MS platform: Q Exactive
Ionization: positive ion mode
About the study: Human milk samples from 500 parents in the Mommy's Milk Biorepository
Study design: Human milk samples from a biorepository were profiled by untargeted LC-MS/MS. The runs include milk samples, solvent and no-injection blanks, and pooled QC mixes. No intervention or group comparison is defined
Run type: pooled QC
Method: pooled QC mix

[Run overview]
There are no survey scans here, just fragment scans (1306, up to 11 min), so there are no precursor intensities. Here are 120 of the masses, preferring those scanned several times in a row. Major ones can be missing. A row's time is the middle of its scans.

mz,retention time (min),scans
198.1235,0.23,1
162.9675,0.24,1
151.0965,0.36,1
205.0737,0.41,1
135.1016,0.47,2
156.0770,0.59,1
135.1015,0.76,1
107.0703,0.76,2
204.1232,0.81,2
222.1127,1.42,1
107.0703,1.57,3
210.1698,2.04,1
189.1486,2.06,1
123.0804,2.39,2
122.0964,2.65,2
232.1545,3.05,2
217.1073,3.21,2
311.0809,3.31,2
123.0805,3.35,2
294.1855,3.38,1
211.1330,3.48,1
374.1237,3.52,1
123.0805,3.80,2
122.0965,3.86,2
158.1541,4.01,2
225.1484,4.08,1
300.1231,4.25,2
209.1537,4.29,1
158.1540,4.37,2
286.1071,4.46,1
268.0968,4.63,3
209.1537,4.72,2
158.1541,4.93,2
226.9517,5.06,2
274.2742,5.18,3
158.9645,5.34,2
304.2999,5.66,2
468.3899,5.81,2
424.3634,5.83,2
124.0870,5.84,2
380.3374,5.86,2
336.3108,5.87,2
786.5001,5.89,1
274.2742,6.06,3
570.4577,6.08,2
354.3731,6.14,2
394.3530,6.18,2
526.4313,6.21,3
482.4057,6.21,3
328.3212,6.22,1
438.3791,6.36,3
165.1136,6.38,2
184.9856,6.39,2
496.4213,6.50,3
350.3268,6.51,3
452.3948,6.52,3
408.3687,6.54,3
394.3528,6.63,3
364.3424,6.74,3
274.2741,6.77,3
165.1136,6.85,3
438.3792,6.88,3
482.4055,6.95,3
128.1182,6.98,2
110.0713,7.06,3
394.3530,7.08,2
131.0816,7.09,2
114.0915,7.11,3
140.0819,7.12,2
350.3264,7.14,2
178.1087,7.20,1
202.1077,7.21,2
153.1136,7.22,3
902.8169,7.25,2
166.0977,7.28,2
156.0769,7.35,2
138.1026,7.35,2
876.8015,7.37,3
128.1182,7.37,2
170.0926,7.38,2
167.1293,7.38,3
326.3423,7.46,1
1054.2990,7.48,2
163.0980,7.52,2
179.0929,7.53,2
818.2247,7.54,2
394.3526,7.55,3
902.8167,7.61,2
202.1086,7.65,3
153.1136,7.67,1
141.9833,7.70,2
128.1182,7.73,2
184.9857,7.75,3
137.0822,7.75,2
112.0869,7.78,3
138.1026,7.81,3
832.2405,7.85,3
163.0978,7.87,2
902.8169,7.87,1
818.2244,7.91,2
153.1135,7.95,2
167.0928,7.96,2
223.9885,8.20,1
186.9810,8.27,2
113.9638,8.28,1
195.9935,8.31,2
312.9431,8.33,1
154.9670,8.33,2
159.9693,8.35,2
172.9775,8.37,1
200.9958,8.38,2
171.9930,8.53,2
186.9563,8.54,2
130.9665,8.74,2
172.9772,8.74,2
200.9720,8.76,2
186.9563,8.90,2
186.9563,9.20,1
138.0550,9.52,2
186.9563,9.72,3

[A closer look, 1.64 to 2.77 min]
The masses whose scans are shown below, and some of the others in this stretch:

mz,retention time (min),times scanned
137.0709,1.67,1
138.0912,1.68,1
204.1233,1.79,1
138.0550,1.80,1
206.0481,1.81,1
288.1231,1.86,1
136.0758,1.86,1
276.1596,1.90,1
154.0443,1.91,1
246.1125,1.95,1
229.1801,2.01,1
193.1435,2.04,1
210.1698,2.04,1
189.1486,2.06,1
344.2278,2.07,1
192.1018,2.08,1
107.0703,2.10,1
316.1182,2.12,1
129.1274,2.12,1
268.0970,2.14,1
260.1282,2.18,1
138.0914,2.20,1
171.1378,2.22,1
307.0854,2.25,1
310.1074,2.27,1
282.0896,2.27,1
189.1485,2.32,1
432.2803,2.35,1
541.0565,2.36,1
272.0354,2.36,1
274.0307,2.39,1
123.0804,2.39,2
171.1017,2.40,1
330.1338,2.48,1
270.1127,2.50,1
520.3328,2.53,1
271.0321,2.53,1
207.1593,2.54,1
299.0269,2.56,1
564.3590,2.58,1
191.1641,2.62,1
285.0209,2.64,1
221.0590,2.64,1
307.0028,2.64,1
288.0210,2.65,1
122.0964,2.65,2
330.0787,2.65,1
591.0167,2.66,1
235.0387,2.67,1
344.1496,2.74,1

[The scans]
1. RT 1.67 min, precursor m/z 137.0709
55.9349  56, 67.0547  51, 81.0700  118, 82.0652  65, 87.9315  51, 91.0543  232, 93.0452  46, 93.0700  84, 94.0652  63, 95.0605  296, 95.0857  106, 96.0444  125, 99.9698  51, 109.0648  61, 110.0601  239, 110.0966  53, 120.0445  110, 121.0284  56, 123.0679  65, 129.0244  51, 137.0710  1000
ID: The ion is C7H9N2O+.
Peak assignments: 67.0547 C5H7+ (C2H2N2O lost); 81.0700 C6H9+ (CN2O lost); 82.0652 C5H8N+ (C2HNO lost); 93.0452 C5H5N2+ (C2H4O lost); 94.0652 C6H8N+ (HNCO lost); 95.0605 C5H7N2+ (C2H2O lost); 96.0444 C5H6NO+ (C2H3N lost); 110.0601 C6H8NO+ (HCN lost); 120.0445 C7H6NO+ (NH3 lost); 137.0710 precursor

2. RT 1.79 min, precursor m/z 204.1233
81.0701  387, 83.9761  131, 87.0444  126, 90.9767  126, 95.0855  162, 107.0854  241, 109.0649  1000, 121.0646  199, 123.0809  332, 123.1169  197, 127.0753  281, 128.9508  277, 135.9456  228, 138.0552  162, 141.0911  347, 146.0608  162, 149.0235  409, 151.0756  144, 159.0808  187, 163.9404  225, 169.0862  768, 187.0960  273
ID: The ion is C9H18NO4+.
Peak assignments: 81.0701 C6H9+; 87.0444 C4H7O2+; 95.0855 C7H11+; 107.0854 C8H11+; 109.0649 C7H9O+; 121.0646 C8H9O+; 123.0809 C8H11O+; 127.0753 C7H11O2+ (C2H7NO2 lost); 138.0552 C7H8NO2+; 141.0911 C8H13O2+ (CH5NO2 lost); 151.0756 C9H11O2+ (2 H2O + NH3 lost); 169.0862 C9H13O3+ (H2O + NH3 lost); 187.0960 C9H15O4+ (NH3 lost)

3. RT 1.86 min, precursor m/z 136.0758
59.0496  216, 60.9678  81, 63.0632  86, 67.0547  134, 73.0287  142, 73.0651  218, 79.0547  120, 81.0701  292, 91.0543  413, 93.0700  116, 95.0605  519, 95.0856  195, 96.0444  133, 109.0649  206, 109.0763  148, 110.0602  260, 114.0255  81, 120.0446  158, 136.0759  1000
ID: The ion is C8H10NO+.
Peak assignments: 59.0496 C3H7O+ (C5H3N lost); 67.0547 C5H7+ (C3H3NO lost); 79.0547 C6H7+ (C2H3NO lost); 81.0701 C6H9+ (C2HNO lost); 91.0543 C7H7+ (CH3NO lost); 93.0700 C7H9+ (HNCO lost); 96.0444 C5H6NO+ (C3H4 lost); 109.0649 C7H9O+ (HCN lost); 110.0602 C6H8NO+ (C2H2 lost); 120.0446 C7H6NO+ (CH4 lost); 136.0759 precursor

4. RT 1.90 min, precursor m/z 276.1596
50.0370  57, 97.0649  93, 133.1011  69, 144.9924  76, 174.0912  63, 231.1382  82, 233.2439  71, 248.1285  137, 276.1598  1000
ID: Likely formula C16H21NO3 ([M+H]+, ion C16H22NO3+).
Peak assignments: 97.0649 C6H9O+; 133.1011 C10H13+; 174.0912 C11H12NO+; 231.1382 C15H19O2+ (CH3NO lost); 248.1285 C14H18NO3+ (C2H4 lost); 276.1598 precursor

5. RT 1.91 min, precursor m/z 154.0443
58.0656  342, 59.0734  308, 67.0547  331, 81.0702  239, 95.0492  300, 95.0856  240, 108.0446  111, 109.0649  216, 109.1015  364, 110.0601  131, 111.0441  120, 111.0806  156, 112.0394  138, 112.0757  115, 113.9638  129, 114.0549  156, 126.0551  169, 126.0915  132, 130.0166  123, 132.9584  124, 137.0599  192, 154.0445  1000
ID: Small ions: 109.0649 C7H9O+, 95.0492 C6H7O+, 81.0702 C6H9+, 67.0547 C5H7+.

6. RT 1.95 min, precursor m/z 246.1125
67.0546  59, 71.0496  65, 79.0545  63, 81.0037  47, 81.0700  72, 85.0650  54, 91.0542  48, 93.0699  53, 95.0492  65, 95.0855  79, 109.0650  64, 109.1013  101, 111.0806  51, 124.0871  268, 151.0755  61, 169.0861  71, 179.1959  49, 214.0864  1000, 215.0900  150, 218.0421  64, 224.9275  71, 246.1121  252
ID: Tentative composition C14H16NO3+.
Peak assignments: 67.0546 C5H7+; 71.0496 C4H7O+; 79.0545 C6H7+; 81.0700 C6H9+; 85.0650 C5H9O+; 91.0542 C7H7+; 93.0699 C7H9+; 95.0492 C6H7O+; 95.0855 C7H11+; 109.0650 C7H9O+; 109.1013 C8H13+; 111.0806 C7H11O+; 151.0755 C9H11O2+ (C5H5NO lost); 169.0861 C9H13O3+ (C5H3N lost); 214.0864 C13H12NO2+ (CH4O lost); 246.1121 precursor

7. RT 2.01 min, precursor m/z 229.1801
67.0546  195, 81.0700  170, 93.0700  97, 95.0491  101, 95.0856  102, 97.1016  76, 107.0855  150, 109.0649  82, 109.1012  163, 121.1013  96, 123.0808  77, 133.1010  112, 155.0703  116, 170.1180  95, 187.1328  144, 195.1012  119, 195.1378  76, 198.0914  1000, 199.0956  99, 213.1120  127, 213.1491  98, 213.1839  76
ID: Tentative composition C13H25O3+. Much of the strong signal is not assigned to this ion.

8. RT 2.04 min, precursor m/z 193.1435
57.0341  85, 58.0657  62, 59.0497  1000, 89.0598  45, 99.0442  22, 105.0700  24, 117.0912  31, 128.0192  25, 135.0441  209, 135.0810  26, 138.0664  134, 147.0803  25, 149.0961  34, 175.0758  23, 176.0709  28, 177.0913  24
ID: Likely formula C9H20O4 ([M+H]+, ion C9H21O4+).
Peak assignments: 57.0341 C3H5O+; 59.0497 C3H7O+; 89.0598 C4H9O2+
Structure candidates for C9H20O4 [M+H]+, most likely first: 34% 2-[2-(2-hydroxypropoxy)propoxy]propan-1-ol, CC(O)COC(C)COC(C)CO; 28% 3-[3-(3-hydroxypropoxy)propoxy]propan-1-ol, OCCCOCCCOCCCO; 5% 1-[2-(2-hydroxypropoxy)propoxy]propan-2-ol, CC(O)COCC(C)OCC(C)O; 33% something else

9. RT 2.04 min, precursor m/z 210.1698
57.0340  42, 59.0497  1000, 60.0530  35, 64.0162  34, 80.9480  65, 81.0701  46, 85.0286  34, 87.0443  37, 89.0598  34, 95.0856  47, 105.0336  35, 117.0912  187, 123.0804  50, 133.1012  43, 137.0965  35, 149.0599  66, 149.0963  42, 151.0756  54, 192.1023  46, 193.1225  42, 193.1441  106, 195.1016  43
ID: Appears at about the same time as scan 8, and together they fit one molecule, C9H20O4, as [M+H]+ there and [M+NH4]+ here. The ion is then C9H24NO4+.
Peak assignments: 57.0340 C3H5O+; 59.0497 C3H7O+; 81.0701 C6H9+; 95.0856 C7H11+; 117.0912 C6H13O2+; 193.1441 C9H21O4+ (NH3 lost)

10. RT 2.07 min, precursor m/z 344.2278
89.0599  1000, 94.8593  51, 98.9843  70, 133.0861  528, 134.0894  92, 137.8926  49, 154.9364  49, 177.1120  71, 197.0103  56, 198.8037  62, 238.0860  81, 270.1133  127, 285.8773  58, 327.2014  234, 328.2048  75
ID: [M+NH4]+ of C14H30O8; best candidate, uncertain: heptaethylene glycol, OCCOCCOCCOCCOCCOCCOCCO. The call may need more than this one scan.
Peak assignments: 89.0599 C4H9O2+; 133.0861 C6H13O3+; 177.1120 C8H17O4+; 327.2014 C14H31O8+ (NH3 lost)
Structure candidates for C14H30O8 [M+NH4]+, most likely first: 51% heptaethylene glycol, OCCOCCOCCOCCOCCOCCOCCO; 49% something else

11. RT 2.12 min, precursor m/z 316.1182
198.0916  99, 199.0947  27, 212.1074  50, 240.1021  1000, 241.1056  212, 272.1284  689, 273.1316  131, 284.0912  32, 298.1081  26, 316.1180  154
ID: Tentative composition C17H18NO5+.
Peak assignments: 198.0916 C13H12NO+; 212.1074 C14H14NO+; 240.1021 C15H14NO2+ (C2H4O3 lost); 272.1284 C16H18NO3+ (CO2 lost); 316.1180 precursor

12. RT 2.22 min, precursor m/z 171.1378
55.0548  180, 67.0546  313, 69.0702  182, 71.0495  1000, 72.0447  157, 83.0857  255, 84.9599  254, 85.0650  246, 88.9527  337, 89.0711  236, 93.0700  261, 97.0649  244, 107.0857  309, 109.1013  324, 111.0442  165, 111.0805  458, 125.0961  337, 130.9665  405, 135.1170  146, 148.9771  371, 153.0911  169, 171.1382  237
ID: Likely formula C10H18O2 ([M+H]+, ion C10H19O2+).
Peak assignments: 55.0548 C4H7+; 67.0546 C5H7+; 69.0702 C5H9+; 71.0495 C4H7O+; 83.0857 C6H11+ (C4H8O2 lost); 85.0650 C5H9O+ (C5H10O lost); 93.0700 C7H9+; 97.0649 C6H9O+ (C4H10O lost); 107.0857 C8H11+; 109.1013 C8H13+ (C2H6O2 lost); 111.0805 C7H11O+ (C3H8O lost); 125.0961 C8H13O+ (C2H6O lost); 135.1170 C10H15+ (2 H2O lost); 171.1382 precursor

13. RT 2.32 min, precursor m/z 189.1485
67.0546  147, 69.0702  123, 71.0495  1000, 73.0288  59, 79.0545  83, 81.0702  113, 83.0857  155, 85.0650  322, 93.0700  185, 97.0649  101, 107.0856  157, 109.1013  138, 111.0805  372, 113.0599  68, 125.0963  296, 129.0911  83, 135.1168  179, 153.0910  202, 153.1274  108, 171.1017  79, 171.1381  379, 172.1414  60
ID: Likely formula C10H20O3 ([M+H]+, ion C10H21O3+).
Peak assignments: 67.0546 C5H7+; 69.0702 C5H9+; 71.0495 C4H7O+; 73.0288 C3H5O2+; 79.0545 C6H7+; 81.0702 C6H9+; 83.0857 C6H11+; 85.0650 C5H9O+; 93.0700 C7H9+; 97.0649 C6H9O+; 107.0856 C8H11+; 109.1013 C8H13+; 111.0805 C7H11O+; 125.0963 C8H13O+; 129.0911 C7H13O2+ (C3H8O lost); 135.1168 C10H15+ (3 H2O lost); 153.1274 C10H17O+ (2 H2O lost); 171.1381 C10H19O2+ (H2O lost)

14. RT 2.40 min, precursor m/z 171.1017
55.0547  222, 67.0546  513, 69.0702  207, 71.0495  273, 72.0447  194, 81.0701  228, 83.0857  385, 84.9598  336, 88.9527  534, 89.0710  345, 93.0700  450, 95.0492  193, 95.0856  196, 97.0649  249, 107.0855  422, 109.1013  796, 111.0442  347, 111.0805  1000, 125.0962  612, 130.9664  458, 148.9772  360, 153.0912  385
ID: The ion is C9H15O3+.
Peak assignments: 55.0547 C4H7+; 67.0546 C5H7+; 69.0702 C5H9+; 71.0495 C4H7O+; 81.0701 C6H9+ (C3H6O3 lost); 83.0857 C6H11+ (C3H4O3 lost); 93.0700 C7H9+ (C2H6O3 lost); 95.0492 C6H7O+ (C3H8O2 lost); 95.0856 C7H11+ (C2H4O3 lost); 97.0649 C6H9O+ (C3H6O2 lost); 107.0855 C8H11+ (CH2O2 + H2O lost); 109.1013 C8H13+ (CH2O3 lost); 111.0442 C6H7O2+ (C3H8O lost); 111.0805 C7H11O+ (C2H4O2 lost); 125.0962 C8H13O+ (CH2O2 lost); 153.0912 C9H13O2+ (H2O lost)

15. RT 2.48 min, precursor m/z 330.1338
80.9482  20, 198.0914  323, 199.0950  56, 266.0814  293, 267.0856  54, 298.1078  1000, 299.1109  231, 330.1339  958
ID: Likely formula C18H19NO5 ([M+H]+, ion C18H20NO5+).
Peak assignments: 198.0914 C13H12NO+; 266.0814 C16H12NO3+; 298.1078 C17H16NO4+ (CH4O lost); 330.1339 precursor

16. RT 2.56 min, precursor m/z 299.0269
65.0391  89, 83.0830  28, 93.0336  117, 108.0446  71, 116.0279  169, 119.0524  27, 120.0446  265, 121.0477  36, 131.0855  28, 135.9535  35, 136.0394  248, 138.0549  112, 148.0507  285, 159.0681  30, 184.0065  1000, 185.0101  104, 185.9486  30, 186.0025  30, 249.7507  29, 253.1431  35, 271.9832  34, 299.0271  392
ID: Likely formula C10H10N4O3S2 ([M+H]+, ion C10H11N4O3S2+).
Peak assignments: 65.0391 C5H5+; 93.0336 C6H5O+; 108.0446 C6H6NO+; 116.0279 C3H6N3S+; 120.0446 C7H6NO+; 136.0394 C7H6NO2+; 138.0549 C7H8NO2+; 148.0507 C7H6N3O+; 184.0065 C7H6NO3S+; 299.0271 precursor
Structure candidates for C10H10N4O3S2 [M+H]+, most likely first: 22% Cc1nnc(NS(=O)(=O)c2ccc(NC=O)cc2)s1 (in silico); 78% something else

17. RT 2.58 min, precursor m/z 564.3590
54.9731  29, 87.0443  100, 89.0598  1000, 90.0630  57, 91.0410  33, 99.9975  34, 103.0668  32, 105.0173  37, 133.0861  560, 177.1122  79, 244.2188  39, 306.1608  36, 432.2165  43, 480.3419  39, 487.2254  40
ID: Best structure, with high confidence: dodecaethylene glycol, OCCOCCOCCOCCOCCOCCOCCOCCOCCOCCOCCOCCO (C24H50O13, [M+NH4]+).
Peak assignments: 87.0443 C4H7O2+; 89.0598 C4H9O2+ (*CCOCCO); 133.0861 C6H13O3+ (*CCOCCOCCO); 177.1122 C8H17O4+ (*CCOCCOCCOCCO)
Structure candidates for C24H50O13 [M+NH4]+, most likely first: 94% dodecaethylene glycol, OCCOCCOCCOCCOCCOCCOCCOCCOCCOCCOCCOCCO; 6% something else

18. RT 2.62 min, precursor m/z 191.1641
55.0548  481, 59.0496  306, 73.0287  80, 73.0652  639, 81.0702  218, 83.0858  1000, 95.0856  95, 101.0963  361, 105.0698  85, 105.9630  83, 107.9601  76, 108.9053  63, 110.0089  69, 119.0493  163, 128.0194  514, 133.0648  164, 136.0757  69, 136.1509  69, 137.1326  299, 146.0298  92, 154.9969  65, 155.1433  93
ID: Likely formula C10H22O3 ([M+H]+, ion C10H23O3+).
Peak assignments: 55.0548 C4H7+; 59.0496 C3H7O+; 73.0287 C3H5O2+; 73.0652 C4H9O+; 81.0702 C6H9+; 83.0858 C6H11+; 95.0856 C7H11+; 101.0963 C6H13O+ (C4H10O2 lost); 137.1326 C10H17+ (3 H2O lost); 155.1433 C10H19O+ (2 H2O lost)

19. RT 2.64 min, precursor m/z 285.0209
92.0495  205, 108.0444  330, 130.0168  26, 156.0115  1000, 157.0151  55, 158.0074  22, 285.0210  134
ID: C10H9ClN4O2S, seen as [M+H]+. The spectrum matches Sulfachloropyridazine, Clc1ccc(NS(=O)(=O)c2ccc(N)cc2)nn1 (MSI level 2). The spectrum does not separate it from Sulfaclozine (Nc1ccc(S(=O)(=O)Nc2cncc(Cl)n2)cc1).
Peak assignments: 92.0495 C6H6N+; 108.0444 C6H6NO+; 130.0168 C4H5ClN3+; 156.0115 C6H6NO2S+; 285.0210 precursor

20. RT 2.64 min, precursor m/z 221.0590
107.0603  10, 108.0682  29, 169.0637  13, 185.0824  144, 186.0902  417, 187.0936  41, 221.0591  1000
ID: Likely formula C10H9ClN4 ([M+H]+, ion C10H10ClN4+).
Peak assignments: 185.0824 C10H9N4+ (HCl lost); 186.0902 C10H10N4+•; 221.0591 precursor
Structure candidates for C10H9ClN4 [M+H]+, most likely first: 29% 4-N-(6-chloropyridazin-3-yl)benzene-1,4-diamine, Nc1ccc(Nc2ccc(Cl)nn2)cc1; 4% 4-N-(5-chloropyrimidin-2-yl)benzene-1,4-diamine, Nc1ccc(Nc2ncc(Cl)cn2)cc1; 3% Nc1ccc(Nc2nccc(Cl)n2)cc1 (in silico); 64% something else

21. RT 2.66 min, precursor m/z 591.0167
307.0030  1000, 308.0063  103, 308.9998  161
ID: Appears at about the same time as scan 19, and together they fit one molecule, C10H9ClN4O2S, as [M+H]+ there and [2M+Na]+ here. The ion is then C20H18Cl2N8NaO4S2+.

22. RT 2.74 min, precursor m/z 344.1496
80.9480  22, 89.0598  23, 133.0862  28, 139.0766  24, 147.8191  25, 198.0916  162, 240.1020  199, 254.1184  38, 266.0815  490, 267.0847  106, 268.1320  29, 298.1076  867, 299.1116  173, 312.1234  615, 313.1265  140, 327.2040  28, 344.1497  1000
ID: Likely formula C19H21NO5 ([M+H]+, ion C19H22NO5+).
Peak assignments: 198.0916 C13H12NO+; 240.1020 C15H14NO2+; 254.1184 C16H16NO2+ (C3H6O3 lost); 266.0815 C16H12NO3+; 298.1076 C17H16NO4+ (C2H6O lost); 312.1234 C18H18NO4+ (CH4O lost); 344.1497 precursor

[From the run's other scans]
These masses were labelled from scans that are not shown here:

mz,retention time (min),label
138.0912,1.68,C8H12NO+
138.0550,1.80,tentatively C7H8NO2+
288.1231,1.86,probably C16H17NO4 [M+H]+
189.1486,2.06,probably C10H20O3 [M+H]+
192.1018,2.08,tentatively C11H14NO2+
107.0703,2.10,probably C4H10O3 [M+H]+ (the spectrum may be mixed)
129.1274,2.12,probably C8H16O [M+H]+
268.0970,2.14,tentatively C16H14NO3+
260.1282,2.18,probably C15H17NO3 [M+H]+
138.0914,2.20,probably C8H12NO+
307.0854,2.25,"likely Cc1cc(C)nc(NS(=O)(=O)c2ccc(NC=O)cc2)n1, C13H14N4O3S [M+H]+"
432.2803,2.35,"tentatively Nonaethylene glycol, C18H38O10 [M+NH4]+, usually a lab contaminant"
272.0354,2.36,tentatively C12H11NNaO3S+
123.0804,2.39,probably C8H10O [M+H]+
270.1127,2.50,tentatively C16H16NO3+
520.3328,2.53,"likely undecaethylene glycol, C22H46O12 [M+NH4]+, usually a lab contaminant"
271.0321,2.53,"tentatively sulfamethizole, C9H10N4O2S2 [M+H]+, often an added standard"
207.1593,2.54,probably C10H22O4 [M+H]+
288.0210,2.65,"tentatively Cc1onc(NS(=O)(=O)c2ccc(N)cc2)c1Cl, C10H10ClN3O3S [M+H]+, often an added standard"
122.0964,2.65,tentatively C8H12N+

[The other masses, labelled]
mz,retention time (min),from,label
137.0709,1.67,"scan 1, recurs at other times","C7H9N2O+ (perhaps background, or a peak's tail)"
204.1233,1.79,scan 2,C9H18NO4+
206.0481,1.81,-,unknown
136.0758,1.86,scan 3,C8H10NO+
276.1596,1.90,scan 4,probably C16H21NO3 [M+H]+
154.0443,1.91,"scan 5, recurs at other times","unknown (perhaps background, or a peak's tail)"
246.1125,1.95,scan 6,tentatively C14H16NO3+
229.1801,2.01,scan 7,tentatively C13H25O3+ (the spectrum may be mixed)
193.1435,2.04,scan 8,probably C9H20O4 [M+H]+
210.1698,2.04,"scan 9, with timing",probably [M+NH4]+ of the molecule that gives 193.1435 (C9H20O4)
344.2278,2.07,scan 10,"tentatively heptaethylene glycol, C14H30O8 [M+NH4]+, usually a lab contaminant"
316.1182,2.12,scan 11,tentatively C17H18NO5+
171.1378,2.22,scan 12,probably C10H18O2 [M+H]+
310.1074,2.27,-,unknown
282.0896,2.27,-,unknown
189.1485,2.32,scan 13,probably C10H20O3 [M+H]+
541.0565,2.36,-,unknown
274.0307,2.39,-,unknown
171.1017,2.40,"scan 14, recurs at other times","C9H15O3+ (perhaps background, or a peak's tail)"
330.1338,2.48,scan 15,probably C18H19NO5 [M+H]+
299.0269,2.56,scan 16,probably C10H10N4O3S2 [M+H]+
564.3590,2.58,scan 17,"dodecaethylene glycol, C24H50O13 [M+NH4]+, usually a lab contaminant"
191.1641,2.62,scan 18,probably C10H22O3 [M+H]+
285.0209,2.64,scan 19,"putatively Sulfachloropyridazine or an isomer, C10H9ClN4O2S [M+H]+, often an added standard"
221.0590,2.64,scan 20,probably C10H9ClN4 [M+H]+
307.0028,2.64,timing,"probably [M+Na]+ of the molecule that gives 285.0209 (putatively Sulfachloropyridazine or an isomer), often an added standard"
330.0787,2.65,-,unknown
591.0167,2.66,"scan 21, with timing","probably [2M+Na]+ of the molecule that gives 285.0209 (putatively Sulfachloropyridazine or an isomer), often an added standard"
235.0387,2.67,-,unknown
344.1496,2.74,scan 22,probably C19H21NO5 [M+H]+

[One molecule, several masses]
- At 2.04 min, 2 masses probably come from one molecule, C9H20O4: 193.1435 [M+H]+ and 210.1698 [M+NH4]+.
- At 2.64 min, 3 masses probably come from one molecule, putatively Sulfachloropyridazine or an isomer (C10H9ClN4O2S), often an added standard: 285.0209 [M+H]+, 307.0028 [M+Na]+ and 591.0167 [2M+Na]+.